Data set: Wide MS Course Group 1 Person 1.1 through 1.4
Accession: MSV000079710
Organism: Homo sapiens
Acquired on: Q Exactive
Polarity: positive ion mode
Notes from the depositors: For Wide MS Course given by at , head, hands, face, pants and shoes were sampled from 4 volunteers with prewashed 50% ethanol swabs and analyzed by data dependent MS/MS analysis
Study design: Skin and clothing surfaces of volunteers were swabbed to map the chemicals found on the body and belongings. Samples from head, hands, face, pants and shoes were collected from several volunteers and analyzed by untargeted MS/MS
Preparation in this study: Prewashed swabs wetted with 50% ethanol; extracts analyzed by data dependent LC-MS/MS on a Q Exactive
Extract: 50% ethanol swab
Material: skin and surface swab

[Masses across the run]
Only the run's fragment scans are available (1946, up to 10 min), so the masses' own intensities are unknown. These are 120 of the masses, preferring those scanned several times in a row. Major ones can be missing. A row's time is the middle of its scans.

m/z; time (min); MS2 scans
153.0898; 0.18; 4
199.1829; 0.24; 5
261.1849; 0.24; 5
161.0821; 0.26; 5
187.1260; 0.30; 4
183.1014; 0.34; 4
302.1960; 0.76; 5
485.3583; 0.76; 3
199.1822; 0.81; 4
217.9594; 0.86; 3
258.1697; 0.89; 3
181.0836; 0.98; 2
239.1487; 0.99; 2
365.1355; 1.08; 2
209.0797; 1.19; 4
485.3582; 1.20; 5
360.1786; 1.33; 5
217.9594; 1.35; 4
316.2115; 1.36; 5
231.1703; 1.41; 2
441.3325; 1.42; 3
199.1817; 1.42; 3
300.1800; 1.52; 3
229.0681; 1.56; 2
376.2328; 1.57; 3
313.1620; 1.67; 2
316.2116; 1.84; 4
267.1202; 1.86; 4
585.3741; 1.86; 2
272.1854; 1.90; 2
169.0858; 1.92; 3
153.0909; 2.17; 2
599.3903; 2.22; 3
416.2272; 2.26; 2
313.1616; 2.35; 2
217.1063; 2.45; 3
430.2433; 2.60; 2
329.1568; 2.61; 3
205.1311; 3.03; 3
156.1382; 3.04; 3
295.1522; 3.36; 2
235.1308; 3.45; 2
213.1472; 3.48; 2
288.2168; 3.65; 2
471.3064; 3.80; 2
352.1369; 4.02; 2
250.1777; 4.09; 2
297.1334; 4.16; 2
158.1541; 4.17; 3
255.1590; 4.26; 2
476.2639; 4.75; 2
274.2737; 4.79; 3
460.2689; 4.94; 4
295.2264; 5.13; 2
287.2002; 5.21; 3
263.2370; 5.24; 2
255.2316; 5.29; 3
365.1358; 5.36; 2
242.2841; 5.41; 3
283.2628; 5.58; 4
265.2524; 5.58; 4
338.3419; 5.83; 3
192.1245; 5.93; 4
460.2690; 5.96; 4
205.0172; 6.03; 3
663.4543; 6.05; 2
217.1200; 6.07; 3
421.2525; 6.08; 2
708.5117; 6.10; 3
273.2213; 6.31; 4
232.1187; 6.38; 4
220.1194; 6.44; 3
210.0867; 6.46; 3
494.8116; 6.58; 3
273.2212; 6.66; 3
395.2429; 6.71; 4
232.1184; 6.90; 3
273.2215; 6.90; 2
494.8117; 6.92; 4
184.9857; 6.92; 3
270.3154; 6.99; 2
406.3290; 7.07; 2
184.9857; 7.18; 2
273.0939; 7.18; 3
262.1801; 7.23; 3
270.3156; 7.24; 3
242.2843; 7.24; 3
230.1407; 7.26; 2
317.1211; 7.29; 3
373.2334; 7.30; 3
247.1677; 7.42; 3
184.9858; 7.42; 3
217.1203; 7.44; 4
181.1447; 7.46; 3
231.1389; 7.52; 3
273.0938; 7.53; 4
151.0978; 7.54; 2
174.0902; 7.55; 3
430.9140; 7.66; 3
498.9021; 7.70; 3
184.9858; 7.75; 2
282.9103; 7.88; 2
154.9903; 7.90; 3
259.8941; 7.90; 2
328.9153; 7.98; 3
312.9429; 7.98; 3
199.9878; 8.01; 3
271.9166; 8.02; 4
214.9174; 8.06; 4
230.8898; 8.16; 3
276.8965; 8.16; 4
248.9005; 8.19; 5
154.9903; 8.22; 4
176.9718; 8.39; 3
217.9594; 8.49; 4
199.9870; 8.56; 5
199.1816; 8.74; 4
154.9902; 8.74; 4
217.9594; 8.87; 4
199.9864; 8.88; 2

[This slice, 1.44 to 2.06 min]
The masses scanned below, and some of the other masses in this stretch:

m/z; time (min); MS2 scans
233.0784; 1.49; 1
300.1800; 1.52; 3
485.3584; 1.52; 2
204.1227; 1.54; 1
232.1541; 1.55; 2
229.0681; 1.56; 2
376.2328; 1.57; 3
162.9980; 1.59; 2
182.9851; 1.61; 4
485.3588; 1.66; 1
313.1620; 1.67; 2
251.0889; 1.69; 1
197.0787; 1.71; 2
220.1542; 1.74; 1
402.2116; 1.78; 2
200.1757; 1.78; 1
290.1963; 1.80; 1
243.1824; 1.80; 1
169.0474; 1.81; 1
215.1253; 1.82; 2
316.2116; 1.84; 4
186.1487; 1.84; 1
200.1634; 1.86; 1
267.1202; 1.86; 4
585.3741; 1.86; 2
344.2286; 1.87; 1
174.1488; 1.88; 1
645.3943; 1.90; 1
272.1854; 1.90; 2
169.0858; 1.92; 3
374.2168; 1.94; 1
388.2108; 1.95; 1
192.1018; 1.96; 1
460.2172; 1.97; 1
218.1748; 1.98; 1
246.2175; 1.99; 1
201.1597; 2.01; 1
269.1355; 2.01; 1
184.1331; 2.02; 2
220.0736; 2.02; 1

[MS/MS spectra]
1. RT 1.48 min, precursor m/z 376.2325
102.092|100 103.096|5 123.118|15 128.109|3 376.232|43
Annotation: Best ion formula, uncertain: C18H34NO7+.
Peak assignments: 102.092: C5H12NO+; 376.232: C18H34NO7+ precursor

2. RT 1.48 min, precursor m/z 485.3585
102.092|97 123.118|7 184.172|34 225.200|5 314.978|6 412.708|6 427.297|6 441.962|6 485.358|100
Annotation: Tentatively CC1(C)CC(OC(=O)CCC(=O)OC2CC(C)(C)N(CCO)C(C)(C)C2)CC(C)(C)N1CCO (C26H48N2O6, [M+H]+). This scan alone may not settle the call.
Candidates for C26H48N2O6 [M+H]+, with the chance of each: CC1(C)CC(OC(=O)CCC(=O)OC2CC(C)(C)N(CCO)C(C)(C)C2)CC(C)(C)N1CCO 0.60; CCON1C(C)(C)CC(OC(=O)CCC(=O)OC2CC(C)(C)N(OCC)C(C)(C)C2)CC1(C)C 0.04; other 0.36
Peak assignments: 102.092: C5H12NO+; 123.118: C9H15+; 485.358: C26H49N2O6+ precursor

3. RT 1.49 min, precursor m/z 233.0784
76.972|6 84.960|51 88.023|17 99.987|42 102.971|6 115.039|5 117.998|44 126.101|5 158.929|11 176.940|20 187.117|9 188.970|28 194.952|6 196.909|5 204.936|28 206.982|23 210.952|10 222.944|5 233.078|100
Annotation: Composition C11H14NaO4+; not identified further. This ion alone may not settle the call. Some main peaks are unassigned, so the spectrum may be mixed.

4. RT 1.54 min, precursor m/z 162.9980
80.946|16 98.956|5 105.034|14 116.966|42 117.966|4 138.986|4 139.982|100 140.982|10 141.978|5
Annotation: Likely inorganic or metal-containing ion.

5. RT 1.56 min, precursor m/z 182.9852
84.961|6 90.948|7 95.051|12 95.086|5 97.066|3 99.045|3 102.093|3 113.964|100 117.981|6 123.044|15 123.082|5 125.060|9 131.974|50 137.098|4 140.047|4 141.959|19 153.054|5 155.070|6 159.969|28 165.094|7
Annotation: Reads as iron adduct ion (FeC5H7N2O2+).

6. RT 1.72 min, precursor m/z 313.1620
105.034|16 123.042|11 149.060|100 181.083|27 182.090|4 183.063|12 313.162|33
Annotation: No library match. Candidate ion formulas, none certain: C14H26NaO6+ 0.12.

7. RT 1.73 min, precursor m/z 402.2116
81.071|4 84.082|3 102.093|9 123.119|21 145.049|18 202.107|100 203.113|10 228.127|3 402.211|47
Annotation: Ion C19H32NO8+, likely [M+H]+ of C19H31NO8; structure open. This scan alone may not settle the call.
Candidates for C19H31NO8 [M+H]+, with the chance of each: CC1(C)CC(OC(=O)CCC(=O)O)CC(C)(C)N1CCOC(=O)CCC(=O)O (in silico) 0.17; other 0.83
Peak assignments: 81.071: C6H9+; 145.049: C6H9O4+; 202.107: C9H16NO4+; 402.211: C19H32NO8+ precursor

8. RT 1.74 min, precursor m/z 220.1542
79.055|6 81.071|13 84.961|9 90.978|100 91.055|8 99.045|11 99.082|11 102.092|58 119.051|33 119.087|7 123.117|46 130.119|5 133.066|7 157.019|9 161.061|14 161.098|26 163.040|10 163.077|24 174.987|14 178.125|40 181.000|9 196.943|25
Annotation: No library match. No confident formula. Low-mass fragments fit 102.092 C5H12NO+.

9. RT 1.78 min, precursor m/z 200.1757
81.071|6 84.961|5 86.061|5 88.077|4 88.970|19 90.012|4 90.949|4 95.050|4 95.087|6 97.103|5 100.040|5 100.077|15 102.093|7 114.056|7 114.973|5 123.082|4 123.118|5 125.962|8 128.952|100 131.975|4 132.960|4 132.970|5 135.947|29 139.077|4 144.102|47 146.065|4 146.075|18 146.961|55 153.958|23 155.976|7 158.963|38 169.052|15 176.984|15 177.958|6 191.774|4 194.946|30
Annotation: Best ion formula, uncertain: C10H22N3O+. Some main peaks are unassigned, so the spectrum may be mixed.

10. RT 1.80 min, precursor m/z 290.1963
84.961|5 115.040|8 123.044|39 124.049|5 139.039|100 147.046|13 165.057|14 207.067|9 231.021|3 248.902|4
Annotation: Best ion formula, uncertain: C14H28NO5+. This ion alone may not settle the call.
Peak assignments: 115.040: C5H7O3+; 123.044: C7H7O2+; 139.039: C7H7O3+

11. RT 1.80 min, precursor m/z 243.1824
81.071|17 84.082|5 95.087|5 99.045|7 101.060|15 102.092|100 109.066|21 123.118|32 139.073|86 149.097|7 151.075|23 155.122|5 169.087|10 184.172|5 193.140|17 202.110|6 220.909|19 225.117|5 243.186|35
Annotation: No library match. No confident formula. Low-mass fragments fit 102.092 C5H12NO+.

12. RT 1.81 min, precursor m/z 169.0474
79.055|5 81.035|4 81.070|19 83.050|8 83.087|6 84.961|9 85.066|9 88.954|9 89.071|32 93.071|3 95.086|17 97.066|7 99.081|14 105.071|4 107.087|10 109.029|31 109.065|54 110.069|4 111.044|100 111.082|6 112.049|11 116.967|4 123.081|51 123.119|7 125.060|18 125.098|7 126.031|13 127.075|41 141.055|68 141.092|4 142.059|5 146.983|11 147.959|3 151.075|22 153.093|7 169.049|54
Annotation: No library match. No confident formula. Low-mass fragments fit 89.071 C3H9N2O+.

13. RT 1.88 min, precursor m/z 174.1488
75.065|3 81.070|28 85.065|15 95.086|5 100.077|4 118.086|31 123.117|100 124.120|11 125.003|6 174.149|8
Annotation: Composition C9H20NO2+; not identified further.

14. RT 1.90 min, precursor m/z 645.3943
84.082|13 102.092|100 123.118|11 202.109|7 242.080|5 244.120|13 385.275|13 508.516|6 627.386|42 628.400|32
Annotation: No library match. No confident formula. Neutral losses: H2O to 627.386. Low-mass fragments fit 102.092 C5H12NO+.

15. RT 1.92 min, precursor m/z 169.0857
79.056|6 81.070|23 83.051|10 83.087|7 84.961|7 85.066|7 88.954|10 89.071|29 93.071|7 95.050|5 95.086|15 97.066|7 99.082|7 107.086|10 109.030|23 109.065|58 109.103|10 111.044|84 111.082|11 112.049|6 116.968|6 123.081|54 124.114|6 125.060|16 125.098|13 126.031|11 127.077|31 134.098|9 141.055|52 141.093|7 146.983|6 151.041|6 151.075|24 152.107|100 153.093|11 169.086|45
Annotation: Ion C9H13O3+, likely [M+H]+ of C9H12O3; structure open.
Candidates for C9H12O3 [M+H]+, with the chance of each: methylhexahydrophthalic anhydride, CC12CCCCC1C(=O)OC2=O 0.14; 2-(3-oxobutyl)cyclopentane-1,3-dione, CC(=O)CCC1C(=O)CCC1=O 0.07; Salinilactone E, CC(C)C(=O)C12CC1COC2=O 0.05; other 0.74
Peak assignments: 81.070: C6H9+ (loss of C3H4O3); 95.050: C6H7O+ (loss of C3H6O2); 95.086: C7H11+ (loss of C2H2O3); 107.086: C8H11+ (loss of CH2O3); 109.065: C7H9O+ (loss of C2H4O2); 111.044: C6H7O2+ (loss of C3H6O); 123.081: C8H11O+ (loss of CH2O2); 125.060: C7H9O2+ (loss of C2H4O); 126.031: C6H6O3+•; 141.055: C7H9O3+ (loss of C2H4); 151.075: C9H11O2+ (loss of H2O); 169.086: C9H13O3+ precursor

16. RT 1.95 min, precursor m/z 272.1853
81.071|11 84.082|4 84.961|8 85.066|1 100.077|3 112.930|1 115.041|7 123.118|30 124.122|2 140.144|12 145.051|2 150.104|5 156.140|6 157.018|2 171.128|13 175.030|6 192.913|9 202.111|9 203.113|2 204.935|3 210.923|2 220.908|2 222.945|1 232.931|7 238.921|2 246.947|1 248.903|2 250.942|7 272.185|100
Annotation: Composition C14H26NO4+; not identified further. This scan alone may not settle the call.

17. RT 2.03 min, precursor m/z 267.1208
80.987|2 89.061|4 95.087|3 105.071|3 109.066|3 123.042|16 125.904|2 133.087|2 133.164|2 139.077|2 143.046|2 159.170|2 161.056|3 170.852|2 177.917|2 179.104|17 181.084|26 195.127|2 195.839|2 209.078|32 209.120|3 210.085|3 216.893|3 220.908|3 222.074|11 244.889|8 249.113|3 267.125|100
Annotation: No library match. No confident formula.

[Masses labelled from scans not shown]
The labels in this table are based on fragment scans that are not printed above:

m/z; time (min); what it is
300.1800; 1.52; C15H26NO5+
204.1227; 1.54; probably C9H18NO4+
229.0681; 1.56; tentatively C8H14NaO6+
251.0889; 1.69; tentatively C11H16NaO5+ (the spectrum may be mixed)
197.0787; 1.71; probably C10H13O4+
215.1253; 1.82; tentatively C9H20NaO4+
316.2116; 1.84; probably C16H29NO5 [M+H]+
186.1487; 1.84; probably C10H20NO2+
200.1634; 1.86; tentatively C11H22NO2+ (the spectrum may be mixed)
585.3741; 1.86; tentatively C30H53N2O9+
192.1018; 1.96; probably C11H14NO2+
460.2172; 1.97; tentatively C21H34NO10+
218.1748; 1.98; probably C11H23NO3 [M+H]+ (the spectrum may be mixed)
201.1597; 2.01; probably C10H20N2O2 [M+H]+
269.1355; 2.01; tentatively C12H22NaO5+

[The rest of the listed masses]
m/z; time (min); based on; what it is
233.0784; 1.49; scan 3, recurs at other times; probably C11H14NaO4+ (the spectrum may be mixed) (perhaps background, or a peak's tail)
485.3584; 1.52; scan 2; tentatively CC1(C)CC(OC(=O)CCC(=O)OC2CC(C)(C)N(CCO)C(C)(C)C2)CC(C)(C)N1CCO, C26H48N2O6 [M+H]+, usually a lab contaminant
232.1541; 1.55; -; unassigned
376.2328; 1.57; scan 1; tentatively C18H34NO7+
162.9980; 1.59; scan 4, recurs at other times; probably an inorganic or metal-containing ion (perhaps background, or a peak's tail)
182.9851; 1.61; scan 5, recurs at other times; probably an iron adduct ion (perhaps background, or a peak's tail)
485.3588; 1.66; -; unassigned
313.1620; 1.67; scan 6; unassigned
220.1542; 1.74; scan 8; unassigned
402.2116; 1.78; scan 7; probably C19H31NO8 [M+H]+
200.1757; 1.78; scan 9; tentatively C10H22N3O+ (the spectrum may be mixed)
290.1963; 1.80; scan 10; tentatively C14H28NO5+
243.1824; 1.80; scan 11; unassigned
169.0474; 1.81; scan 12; unassigned
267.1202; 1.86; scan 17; unassigned
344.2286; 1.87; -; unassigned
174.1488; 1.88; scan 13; probably C9H20NO2+
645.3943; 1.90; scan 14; unassigned
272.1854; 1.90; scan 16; probably C14H26NO4+
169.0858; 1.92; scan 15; probably C9H12O3 [M+H]+
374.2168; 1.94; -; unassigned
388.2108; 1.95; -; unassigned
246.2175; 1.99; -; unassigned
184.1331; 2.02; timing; probably [M+H-NH3]+ of the molecule that gives 201.1597 (C10H20N2O2)
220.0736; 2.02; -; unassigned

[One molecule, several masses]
- At 2.01 min, 2 masses probably come from one molecule, C10H20N2O2: 201.1597 [M+H]+ and 184.1331 [M+H-NH3]+.